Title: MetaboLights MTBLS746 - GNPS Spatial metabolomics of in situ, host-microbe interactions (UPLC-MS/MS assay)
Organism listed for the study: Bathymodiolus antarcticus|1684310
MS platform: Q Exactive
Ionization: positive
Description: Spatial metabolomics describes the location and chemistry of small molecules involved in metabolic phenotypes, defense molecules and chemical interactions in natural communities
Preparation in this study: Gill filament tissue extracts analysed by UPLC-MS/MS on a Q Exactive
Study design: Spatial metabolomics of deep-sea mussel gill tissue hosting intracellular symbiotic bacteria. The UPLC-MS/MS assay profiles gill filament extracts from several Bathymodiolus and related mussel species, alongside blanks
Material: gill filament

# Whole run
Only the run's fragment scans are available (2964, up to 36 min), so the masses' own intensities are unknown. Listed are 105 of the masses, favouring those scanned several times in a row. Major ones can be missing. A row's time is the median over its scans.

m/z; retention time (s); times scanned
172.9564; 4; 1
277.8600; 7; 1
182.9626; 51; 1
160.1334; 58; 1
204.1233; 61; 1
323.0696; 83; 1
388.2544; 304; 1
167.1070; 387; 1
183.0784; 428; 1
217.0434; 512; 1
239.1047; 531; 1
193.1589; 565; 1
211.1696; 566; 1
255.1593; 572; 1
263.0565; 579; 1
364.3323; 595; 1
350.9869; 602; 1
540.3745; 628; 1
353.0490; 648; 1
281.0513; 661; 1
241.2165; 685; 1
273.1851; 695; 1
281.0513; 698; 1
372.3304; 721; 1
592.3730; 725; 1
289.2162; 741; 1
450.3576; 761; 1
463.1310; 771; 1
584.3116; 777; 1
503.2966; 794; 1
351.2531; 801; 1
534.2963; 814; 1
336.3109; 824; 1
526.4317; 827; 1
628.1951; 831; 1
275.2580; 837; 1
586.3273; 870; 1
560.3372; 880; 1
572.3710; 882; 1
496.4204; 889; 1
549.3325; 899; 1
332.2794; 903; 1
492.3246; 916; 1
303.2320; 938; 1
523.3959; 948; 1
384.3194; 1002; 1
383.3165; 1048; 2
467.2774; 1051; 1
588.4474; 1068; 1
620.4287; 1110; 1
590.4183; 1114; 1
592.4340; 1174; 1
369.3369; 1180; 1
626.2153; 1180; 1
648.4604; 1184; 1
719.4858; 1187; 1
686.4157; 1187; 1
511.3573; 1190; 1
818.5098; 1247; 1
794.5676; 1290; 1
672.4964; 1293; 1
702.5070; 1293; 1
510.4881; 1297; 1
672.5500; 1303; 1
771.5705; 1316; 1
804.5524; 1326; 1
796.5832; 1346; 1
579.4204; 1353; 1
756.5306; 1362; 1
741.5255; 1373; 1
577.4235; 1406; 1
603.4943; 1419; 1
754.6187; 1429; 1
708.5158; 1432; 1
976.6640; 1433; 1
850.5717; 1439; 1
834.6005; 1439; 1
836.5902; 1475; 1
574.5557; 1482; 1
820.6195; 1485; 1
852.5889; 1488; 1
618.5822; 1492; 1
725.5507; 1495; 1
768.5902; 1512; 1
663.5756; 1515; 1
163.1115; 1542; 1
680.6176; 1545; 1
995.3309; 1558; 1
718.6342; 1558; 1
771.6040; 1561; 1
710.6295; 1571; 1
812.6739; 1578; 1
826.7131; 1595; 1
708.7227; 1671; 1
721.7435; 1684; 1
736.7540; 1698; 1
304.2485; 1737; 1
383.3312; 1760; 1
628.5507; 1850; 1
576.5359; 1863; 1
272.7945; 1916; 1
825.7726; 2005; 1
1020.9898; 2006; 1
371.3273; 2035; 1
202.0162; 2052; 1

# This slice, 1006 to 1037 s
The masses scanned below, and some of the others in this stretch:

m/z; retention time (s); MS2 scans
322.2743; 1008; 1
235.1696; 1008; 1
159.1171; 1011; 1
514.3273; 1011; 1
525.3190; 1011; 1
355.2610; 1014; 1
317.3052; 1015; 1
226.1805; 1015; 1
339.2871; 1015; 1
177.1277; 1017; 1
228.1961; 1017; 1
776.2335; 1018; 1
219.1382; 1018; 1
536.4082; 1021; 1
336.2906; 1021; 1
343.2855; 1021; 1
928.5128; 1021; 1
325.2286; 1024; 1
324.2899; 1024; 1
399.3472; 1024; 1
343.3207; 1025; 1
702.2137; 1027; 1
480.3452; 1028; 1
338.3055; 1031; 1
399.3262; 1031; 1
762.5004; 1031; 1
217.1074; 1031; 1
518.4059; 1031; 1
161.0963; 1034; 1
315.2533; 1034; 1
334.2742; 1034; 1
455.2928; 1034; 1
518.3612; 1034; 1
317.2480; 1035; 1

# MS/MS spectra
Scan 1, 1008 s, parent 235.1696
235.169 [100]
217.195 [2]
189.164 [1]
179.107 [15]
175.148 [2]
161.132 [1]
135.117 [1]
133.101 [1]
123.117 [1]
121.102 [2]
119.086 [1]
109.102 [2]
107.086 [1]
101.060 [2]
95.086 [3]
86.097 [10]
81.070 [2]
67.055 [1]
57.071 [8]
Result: Mass differences fit C4H8 to 179.107, C2H4O2 to 175.148. Fragments with one fitting formula: 133.101 C10H13+, 121.102 C9H13+, 119.086 C9H11+, 109.102 C8H13+, 101.060 C5H9O2+, 95.086 C7H11+, 86.097 C5H12N+, 81.070 C6H9+.

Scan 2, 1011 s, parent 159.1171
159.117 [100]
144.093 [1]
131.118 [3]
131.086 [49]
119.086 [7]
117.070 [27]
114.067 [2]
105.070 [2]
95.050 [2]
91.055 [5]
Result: Ion formula C12H15+; adduct and structure open.
Peaks:
- m/z 91.055 C7H7+ loss of C5H8
- m/z 105.070 C8H9+ loss of C4H6
- m/z 117.070 C9H9+ loss of C3H6
- m/z 119.086 C9H11+ loss of C3H4
- m/z 131.086 C10H11+ loss of C2H4
- m/z 159.117 C12H15+ precursor

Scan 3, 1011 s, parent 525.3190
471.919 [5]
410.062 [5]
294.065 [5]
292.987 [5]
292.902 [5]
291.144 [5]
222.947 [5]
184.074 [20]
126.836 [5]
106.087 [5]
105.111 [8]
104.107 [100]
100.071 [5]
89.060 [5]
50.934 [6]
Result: Fragments with one fitting formula: 104.107 C5H14NO+, 89.060 C4H9O2+.

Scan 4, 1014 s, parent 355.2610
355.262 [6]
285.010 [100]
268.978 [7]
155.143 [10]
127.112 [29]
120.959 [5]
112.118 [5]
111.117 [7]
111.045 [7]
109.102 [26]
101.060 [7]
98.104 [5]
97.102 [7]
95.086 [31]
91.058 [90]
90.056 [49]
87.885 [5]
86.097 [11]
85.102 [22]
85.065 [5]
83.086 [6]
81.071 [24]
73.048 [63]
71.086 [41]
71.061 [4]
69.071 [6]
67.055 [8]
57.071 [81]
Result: Fragments with one fitting formula: 127.112 C8H15O+, 111.117 C8H15+, 111.045 C6H7O2+, 109.102 C8H13+, 101.060 C5H9O2+, 97.102 C7H13+, 95.086 C7H11+, 90.056 C3H8NO2+, 86.097 C5H12N+, 85.102 C6H13+, 83.086 C6H11+, 81.071 C6H9+, 71.086 C5H11+, 67.055 C5H7+.

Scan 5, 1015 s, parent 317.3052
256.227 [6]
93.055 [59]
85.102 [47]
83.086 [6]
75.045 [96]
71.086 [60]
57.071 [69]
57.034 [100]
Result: Probably MG O-16:0, C19H40O3, as [M+H]+.
Peaks:
- m/z 57.034 C3H5O+
- m/z 57.071 C4H9+
- m/z 71.086 C5H11+
- m/z 75.045 C3H7O2+
- m/z 83.086 C6H11+
- m/z 85.102 C6H13+
- m/z 93.055 C3H9O3+

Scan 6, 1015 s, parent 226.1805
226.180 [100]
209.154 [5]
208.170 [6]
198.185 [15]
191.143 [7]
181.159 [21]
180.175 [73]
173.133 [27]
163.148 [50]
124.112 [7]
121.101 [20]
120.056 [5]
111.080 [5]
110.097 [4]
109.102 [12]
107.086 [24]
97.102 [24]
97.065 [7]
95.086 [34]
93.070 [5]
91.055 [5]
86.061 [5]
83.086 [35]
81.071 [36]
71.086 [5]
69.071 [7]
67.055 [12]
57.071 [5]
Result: Ion formula C13H24NO2+; adduct and structure open.
Possible structures (probability):
- 13-amino-13-oxotridecanoic acid, NC(=O)CCCCCCCCCCCC(=O)O as [M+H-H2O]+ (in silico), p=0.09
- azacyclotetradecane-2,14-dione, O=C1CCCCCCCCCCCC(=O)N1 as [M+H]+, p=0.03
- 12-(methylamino)-12-oxododecanoic acid, CNC(=O)CCCCCCCCCCC(=O)O as [M+H-H2O]+, p=0.03
- not listed, p=0.85
Peaks:
- m/z 57.071 C4H9+
- m/z 67.055 C5H7+
- m/z 69.071 C5H9+
- m/z 71.086 C5H11+
- m/z 81.071 C6H9+
- m/z 83.086 C6H11+
- m/z 86.061 C4H8NO+
- m/z 91.055 C7H7+
- m/z 93.070 C7H9+
- m/z 95.086 C7H11+
- m/z 97.065 C6H9O+
- m/z 97.102 C7H13+
- m/z 107.086 C8H11+
- m/z 109.102 C8H13+
- m/z 110.097 C7H12N+
- m/z 111.080 C7H11O+
- m/z 121.101 C9H13+
- m/z 124.112 C8H14N+
- m/z 163.148 C12H19+ loss of CH5NO2
- m/z 173.133 C13H17+ loss of 2 H2O + NH3
- m/z 180.175 C12H22N+ loss of CH2O2
- m/z 181.159 C12H21O+ loss of CH3NO
- m/z 198.185 C12H24NO+ loss of CO
- m/z 208.170 C13H22NO+ loss of H2O
- m/z 209.154 C13H21O2+ loss of NH3
- m/z 226.180 C13H24NO2+ precursor

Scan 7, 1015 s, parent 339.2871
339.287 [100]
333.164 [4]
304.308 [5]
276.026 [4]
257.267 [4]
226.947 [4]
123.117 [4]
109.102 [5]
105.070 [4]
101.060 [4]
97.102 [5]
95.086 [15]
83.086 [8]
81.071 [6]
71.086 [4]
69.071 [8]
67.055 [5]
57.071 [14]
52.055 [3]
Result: Comes out with scan 5, and together they fit one molecule, C19H40O3, as [M+H]+ there and [M+Na]+ here. Probably MG O-16:0, C19H40O3, as [M+Na]+. Another ion of the same compound would help confirm this.
Peaks:
- m/z 57.071 C4H9+
- m/z 67.055 C5H7+
- m/z 69.071 C5H9+
- m/z 71.086 C5H11+
- m/z 81.071 C6H9+
- m/z 83.086 C6H11+
- m/z 95.086 C7H11+
- m/z 97.102 C7H13+
- m/z 101.060 C5H9O2+
- m/z 109.102 C8H13+
- m/z 123.117 C9H15+
- m/z 339.287 C19H40NaO3+ precursor

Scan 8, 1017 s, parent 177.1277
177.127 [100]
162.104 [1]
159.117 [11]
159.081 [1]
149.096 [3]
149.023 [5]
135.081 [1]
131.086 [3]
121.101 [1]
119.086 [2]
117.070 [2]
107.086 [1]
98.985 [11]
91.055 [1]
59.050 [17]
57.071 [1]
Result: Ion formula C12H17O+; adduct and structure open.
Peaks:
- m/z 59.050 C3H7O+
- m/z 91.055 C7H7+ loss of C5H10O
- m/z 117.070 C9H9+ loss of C3H8O
- m/z 119.086 C9H11+ loss of C3H6O
- m/z 121.101 C9H13+ loss of C3H4O
- m/z 131.086 C10H11+ loss of C2H6O
- m/z 149.096 C10H13O+ loss of C2H4
- m/z 159.117 C12H15+ loss of H2O
- m/z 177.127 C12H17O+ precursor

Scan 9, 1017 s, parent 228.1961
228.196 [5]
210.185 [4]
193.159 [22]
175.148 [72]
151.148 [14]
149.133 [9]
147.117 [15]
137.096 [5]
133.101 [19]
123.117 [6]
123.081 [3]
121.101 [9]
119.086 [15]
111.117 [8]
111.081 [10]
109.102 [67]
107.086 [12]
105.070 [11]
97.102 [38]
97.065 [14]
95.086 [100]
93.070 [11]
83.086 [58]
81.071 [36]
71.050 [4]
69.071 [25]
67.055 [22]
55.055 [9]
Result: Ion formula C13H26NO2+; adduct and structure open. Likely class: Fatty Acyls.
Peaks:
- m/z 55.055 C4H7+
- m/z 67.055 C5H7+
- m/z 69.071 C5H9+
- m/z 81.071 C6H9+
- m/z 83.086 C6H11+
- m/z 93.070 C7H9+
- m/z 95.086 C7H11+
- m/z 97.065 C6H9O+
- m/z 97.102 C7H13+
- m/z 105.070 C8H9+
- m/z 107.086 C8H11+
- m/z 109.102 C8H13+
- m/z 111.081 C7H11O+
- m/z 111.117 C8H15+
- m/z 119.086 C9H11+
- m/z 121.101 C9H13+
- m/z 123.117 C9H15+
- m/z 133.101 C10H13+
- m/z 147.117 C11H15+
- m/z 149.133 C11H17+
- m/z 151.148 C11H19+ loss of C2H7NO2
- m/z 175.148 C13H19+ loss of 2 H2O + NH3
- m/z 193.159 C13H21O+ loss of H2O + NH3
- m/z 228.196 C13H26NO2+ precursor

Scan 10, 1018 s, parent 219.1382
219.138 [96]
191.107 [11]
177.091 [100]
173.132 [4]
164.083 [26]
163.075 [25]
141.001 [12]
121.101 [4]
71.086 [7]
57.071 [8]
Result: Ion formula C14H19O2+; adduct and structure open.
Possible structures for C14H18O2 [M+H]+ (probability):
- 2,2,7,7-tetramethyl-3,6-dihydrofuro[3,2-g][1]benzofuran, CC1(C)Cc2ccc3c(c2O1)OC(C)(C)C3, p=0.12
- 3,8-dimethyl-2,3,4,7,8,9-hexahydropyrano[2,3-g]chromene, CC1COc2cc3c(cc2C1)OCC(C)C3, p=0.05
- 2,2-dimethyl-7-(2-methylprop-2-enoxy)-3H-1-benzofuran, C=C(C)COc1cccc2c1OC(C)(C)C2, p=0.04
- not listed, p=0.79
Peaks:
- m/z 57.071 C4H9+
- m/z 71.086 C5H11+
- m/z 121.101 C9H13+ loss of C5H6O2
- m/z 163.075 C10H11O2+ loss of C4H8
- m/z 164.083 C10H12O2+•
- m/z 173.132 C13H17+ loss of CH2O2
- m/z 177.091 C11H13O2+ loss of C3H6
- m/z 191.107 C12H15O2+ loss of C2H4
- m/z 219.138 C14H19O2+ precursor

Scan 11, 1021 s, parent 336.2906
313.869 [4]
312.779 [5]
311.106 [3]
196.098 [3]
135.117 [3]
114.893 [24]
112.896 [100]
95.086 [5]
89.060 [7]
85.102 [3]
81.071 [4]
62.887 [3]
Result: Fragments with one fitting formula: 95.086 C7H11+, 89.060 C4H9O2+.

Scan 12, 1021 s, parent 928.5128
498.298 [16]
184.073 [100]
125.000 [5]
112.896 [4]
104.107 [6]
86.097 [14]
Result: Fragments with one fitting formula: 104.107 C5H14NO+, 86.097 C5H12N+.

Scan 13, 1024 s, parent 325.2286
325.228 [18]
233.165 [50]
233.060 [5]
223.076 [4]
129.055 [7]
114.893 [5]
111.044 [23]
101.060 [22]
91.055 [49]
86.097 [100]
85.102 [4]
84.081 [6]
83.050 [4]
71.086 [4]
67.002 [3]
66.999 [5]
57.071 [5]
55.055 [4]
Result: Likely Denatonium, CC[N+](CC)(CC(=O)Nc1c(C)cccc1C)Cc1ccccc1 (C21H29N2O, [M]+). Likely class: Carboxylic acids and derivatives.
Possible structures for C21H29N2O [M]+ (probability):
- Denatonium, CC[N+](CC)(CC(=O)Nc1c(C)cccc1C)Cc1ccccc1, p=0.87
- not listed, p=0.13
Peaks:
- m/z 55.055 C4H7+
- m/z 57.071 C4H9+
- m/z 71.086 C5H11+
- m/z 83.050 C5H7O+
- m/z 84.081 C5H10N+
- m/z 86.097 C5H12N+
- m/z 91.055 C7H7+ benzyl/tropylium
- m/z 233.165 C14H21N2O+ loss of C7H8
- m/z 325.228 C21H29N2O+ precursor

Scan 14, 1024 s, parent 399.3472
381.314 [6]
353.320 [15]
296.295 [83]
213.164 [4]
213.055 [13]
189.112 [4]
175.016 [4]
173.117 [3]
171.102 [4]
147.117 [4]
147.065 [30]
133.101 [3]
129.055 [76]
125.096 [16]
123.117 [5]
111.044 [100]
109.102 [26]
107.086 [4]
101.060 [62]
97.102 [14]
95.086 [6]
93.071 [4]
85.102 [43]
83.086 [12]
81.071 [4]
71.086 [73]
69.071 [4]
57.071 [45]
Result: Ion C24H47O4+, likely [M+H]+ of C24H46O4; structure open. Likely class: Fatty Acyls.
Possible structures for C24H46O4 [M+H]+ (probability):
- bis(7-methyloctyl) hexanedioate, CC(C)CCCCCCOC(=O)CCCCC(=O)OCCCCCCC(C)C, p=0.16
- dinonyl hexanedioate, CCCCCCCCCOC(=O)CCCCC(=O)OCCCCCCCCC, p=0.03
- not listed, p=0.81
Peaks:
- m/z 57.071 C4H9+
- m/z 71.086 C5H11+
- m/z 83.086 C6H11+
- m/z 85.102 C6H13+
- m/z 95.086 C7H11+
- m/z 97.102 C7H13+
- m/z 101.060 C5H9O2+
- m/z 109.102 C8H13+
- m/z 111.044 C6H7O2+
- m/z 123.117 C9H15+
- m/z 125.096 C8H13O+
- m/z 129.055 C6H9O3+
- m/z 147.065 C6H11O4+

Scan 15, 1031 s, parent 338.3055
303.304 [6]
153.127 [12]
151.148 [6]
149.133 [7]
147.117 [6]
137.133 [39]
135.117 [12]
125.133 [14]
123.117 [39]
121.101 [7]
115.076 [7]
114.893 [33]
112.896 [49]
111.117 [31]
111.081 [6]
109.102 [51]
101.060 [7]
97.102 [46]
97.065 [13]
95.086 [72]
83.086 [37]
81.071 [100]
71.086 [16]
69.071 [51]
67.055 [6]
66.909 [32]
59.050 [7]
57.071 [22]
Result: Ion formula C21H40NO2+; adduct and structure open.
Peaks:
- m/z 57.071 C4H9+
- m/z 59.050 C3H7O+
- m/z 67.055 C5H7+
- m/z 69.071 C5H9+
- m/z 71.086 C5H11+
- m/z 81.071 C6H9+
- m/z 83.086 C6H11+
- m/z 95.086 C7H11+
- m/z 97.065 C6H9O+
- m/z 97.102 C7H13+
- m/z 101.060 C5H9O2+
- m/z 109.102 C8H13+
- m/z 111.081 C7H11O+
- m/z 111.117 C8H15+
- m/z 115.076 C6H11O2+
- m/z 121.101 C9H13+
- m/z 123.117 C9H15+
- m/z 125.133 C9H17+
- m/z 135.117 C10H15+
- m/z 137.133 C10H17+
- m/z 147.117 C11H15+
- m/z 149.133 C11H17+
- m/z 151.148 C11H19+
- m/z 153.127 C10H17O+

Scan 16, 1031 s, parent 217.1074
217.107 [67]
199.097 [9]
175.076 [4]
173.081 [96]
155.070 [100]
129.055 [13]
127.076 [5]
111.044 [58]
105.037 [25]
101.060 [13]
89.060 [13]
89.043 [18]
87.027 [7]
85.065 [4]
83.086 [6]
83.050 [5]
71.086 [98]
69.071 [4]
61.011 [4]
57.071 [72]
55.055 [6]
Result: Ion formula probably C10H17O5+.
Peaks:
- m/z 55.055 C4H7+
- m/z 57.071 C4H9+
- m/z 69.071 C5H9+
- m/z 71.086 C5H11+
- m/z 83.050 C5H7O+
- m/z 83.086 C6H11+
- m/z 89.060 C4H9O2+
- m/z 101.060 C5H9O2+
- m/z 111.044 C6H7O2+
- m/z 127.076 C7H11O2+ loss of C3H6O3
- m/z 129.055 C6H9O3+ loss of C4H8O2
- m/z 155.070 C8H11O3+ loss of C2H6O2
- m/z 173.081 C8H13O4+ loss of C2H4O
- m/z 199.097 C10H15O4+ loss of H2O
- m/z 217.107 C10H17O5+ precursor

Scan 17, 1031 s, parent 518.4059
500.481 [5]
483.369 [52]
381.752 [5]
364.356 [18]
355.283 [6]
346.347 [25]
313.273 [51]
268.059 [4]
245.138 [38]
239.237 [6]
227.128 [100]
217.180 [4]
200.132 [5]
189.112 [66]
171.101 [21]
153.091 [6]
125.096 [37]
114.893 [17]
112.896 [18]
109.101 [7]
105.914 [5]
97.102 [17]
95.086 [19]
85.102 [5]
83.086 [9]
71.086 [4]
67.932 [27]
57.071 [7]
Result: Ion formula probably C28H56NO7+.
Peaks:
- m/z 57.071 C4H9+
- m/z 71.086 C5H11+
- m/z 83.086 C6H11+
- m/z 85.102 C6H13+
- m/z 95.086 C7H11+
- m/z 97.102 C7H13+
- m/z 109.101 C8H13+
- m/z 125.096 C8H13O+
- m/z 153.091 C9H13O2+
- m/z 171.101 C9H15O3+
- m/z 189.112 C9H17O4+
- m/z 217.180 C12H25O3+
- m/z 227.128 C12H19O4+
- m/z 239.237 C16H31O+
- m/z 245.138 C12H21O5+
- m/z 483.369 C28H51O6+ loss of H2O + NH3

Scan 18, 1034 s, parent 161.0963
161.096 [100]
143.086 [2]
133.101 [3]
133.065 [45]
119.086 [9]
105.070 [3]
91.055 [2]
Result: Ion formula C11H13O+; adduct and structure open.
Peaks:
- m/z 91.055 C7H7+ loss of C4H6O
- m/z 105.070 C8H9+ loss of C3H4O
- m/z 119.086 C9H11+ loss of C2H2O
- m/z 133.065 C9H9O+ loss of C2H4
- m/z 133.101 C10H13+ loss of CO
- m/z 143.086 C11H11+ loss of H2O
- m/z 161.096 C11H13O+ precursor

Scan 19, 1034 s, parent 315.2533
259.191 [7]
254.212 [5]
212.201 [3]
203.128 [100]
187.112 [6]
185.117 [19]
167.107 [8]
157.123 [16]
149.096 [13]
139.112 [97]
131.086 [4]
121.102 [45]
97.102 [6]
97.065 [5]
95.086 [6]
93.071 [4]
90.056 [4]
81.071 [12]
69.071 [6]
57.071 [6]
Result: [M+H]+ of Dibutyl sebacate (C18H34O4); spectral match. CCCCOC(=O)CCCCCCCCC(=O)OCCCC.
Peaks:
- m/z 57.071 C4H9+
- m/z 69.071 C5H9+
- m/z 81.071 C6H9+
- m/z 93.071 C7H9+
- m/z 95.086 C7H11+
- m/z 97.065 C6H9O+
- m/z 97.102 C7H13+
- m/z 121.102 C9H13+
- m/z 131.086 C10H11+
- m/z 139.112 C9H15O+
- m/z 149.096 C10H13O+
- m/z 157.123 C9H17O2+
- m/z 167.107 C10H15O2+
- m/z 185.117 C10H17O3+
- m/z 203.128 C10H19O4+
- m/z 259.191 C14H27O4+ loss of C4H8

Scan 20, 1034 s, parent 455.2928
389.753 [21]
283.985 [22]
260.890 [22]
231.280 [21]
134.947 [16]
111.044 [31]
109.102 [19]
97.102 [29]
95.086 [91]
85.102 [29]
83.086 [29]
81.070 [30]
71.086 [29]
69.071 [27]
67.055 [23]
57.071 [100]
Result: Fragments with one fitting formula: 111.044 C6H7O2+, 109.102 C8H13+, 97.102 C7H13+, 95.086 C7H11+, 85.102 C6H13+, 83.086 C6H11+, 81.070 C6H9+, 71.086 C5H11+, 69.071 C5H9+, 67.055 C5H7+.

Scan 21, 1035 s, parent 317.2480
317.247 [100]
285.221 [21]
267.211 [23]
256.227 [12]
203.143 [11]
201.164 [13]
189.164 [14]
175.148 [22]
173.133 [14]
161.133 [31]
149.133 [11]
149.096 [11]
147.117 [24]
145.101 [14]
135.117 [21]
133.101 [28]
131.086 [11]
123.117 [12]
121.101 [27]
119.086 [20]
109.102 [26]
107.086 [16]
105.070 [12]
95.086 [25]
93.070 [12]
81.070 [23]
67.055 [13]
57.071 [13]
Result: Ion formula C21H33O2+; adduct and structure open.
Peaks:
- m/z 57.071 C4H9+
- m/z 67.055 C5H7+
- m/z 81.070 C6H9+
- m/z 93.070 C7H9+
- m/z 95.086 C7H11+
- m/z 105.070 C8H9+
- m/z 107.086 C8H11+
- m/z 109.102 C8H13+
- m/z 119.086 C9H11+
- m/z 121.101 C9H13+
- m/z 123.117 C9H15+
- m/z 131.086 C10H11+
- m/z 133.101 C10H13+
- m/z 135.117 C10H15+
- m/z 145.101 C11H13+
- m/z 147.117 C11H15+
- m/z 149.096 C10H13O+
- m/z 149.133 C11H17+
- m/z 161.133 C12H17+
- m/z 173.133 C13H17+
- m/z 175.148 C13H19+
- m/z 189.164 C14H21+
- m/z 201.164 C15H21+
- m/z 203.143 C14H19O+
- m/z 317.247 C21H33O2+ precursor

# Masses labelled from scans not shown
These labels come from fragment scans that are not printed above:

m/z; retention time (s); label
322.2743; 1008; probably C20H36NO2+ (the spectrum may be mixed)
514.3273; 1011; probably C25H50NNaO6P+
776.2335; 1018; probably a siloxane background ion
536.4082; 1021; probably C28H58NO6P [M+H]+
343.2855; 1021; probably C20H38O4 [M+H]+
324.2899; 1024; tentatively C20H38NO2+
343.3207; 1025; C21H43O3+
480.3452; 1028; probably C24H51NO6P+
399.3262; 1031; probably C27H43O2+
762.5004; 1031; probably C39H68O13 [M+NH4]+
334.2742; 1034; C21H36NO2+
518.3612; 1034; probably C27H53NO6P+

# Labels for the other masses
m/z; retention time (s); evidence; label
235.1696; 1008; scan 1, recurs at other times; unassigned (perhaps background, or a peak's tail)
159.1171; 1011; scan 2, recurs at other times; C12H15+ (perhaps background, or a peak's tail)
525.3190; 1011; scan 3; unassigned
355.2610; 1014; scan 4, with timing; probably [M+K]+ of the molecule that gives 317.3052 (likely MG O-16:0)
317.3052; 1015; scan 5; likely MG O-16:0, C19H40O3 [M+H]+
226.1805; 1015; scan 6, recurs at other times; C13H24NO2+ (perhaps background, or a peak's tail)
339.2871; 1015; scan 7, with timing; probably [M+Na]+ of the molecule that gives 317.3052 (likely MG O-16:0)
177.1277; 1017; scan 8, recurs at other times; C12H17O+ (perhaps background, or a peak's tail)
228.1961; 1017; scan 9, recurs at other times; C13H26NO2+ (perhaps background, or a peak's tail)
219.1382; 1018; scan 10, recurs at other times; C14H19O2+ (perhaps background, or a peak's tail)
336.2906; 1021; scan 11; unassigned
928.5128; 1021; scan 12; unassigned
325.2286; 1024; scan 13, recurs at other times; likely Denatonium, C21H29N2O [M]+, usually a lab contaminant (perhaps background, or a peak's tail)
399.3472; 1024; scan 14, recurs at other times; probably C24H46O4 [M+H]+ (perhaps background, or a peak's tail)
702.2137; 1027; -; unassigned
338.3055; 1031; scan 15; C21H40NO2+
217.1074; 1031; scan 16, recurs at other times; tentatively C10H17O5+ (perhaps background, or a peak's tail)
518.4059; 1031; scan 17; tentatively C28H56NO7+
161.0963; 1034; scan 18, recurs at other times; C11H13O+ (perhaps background, or a peak's tail)
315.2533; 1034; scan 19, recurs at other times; putatively Dibutyl sebacate, C18H34O4 [M+H]+, usually a lab contaminant (perhaps background, or a peak's tail)
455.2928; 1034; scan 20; unassigned
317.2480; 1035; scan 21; C21H33O2+

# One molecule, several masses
- At 1015 s, 3 masses probably come from one molecule, likely MG O-16:0 (C19H40O3): 317.3052 [M+H]+, 339.2871 [M+Na]+ and 355.2610 [M+K]+.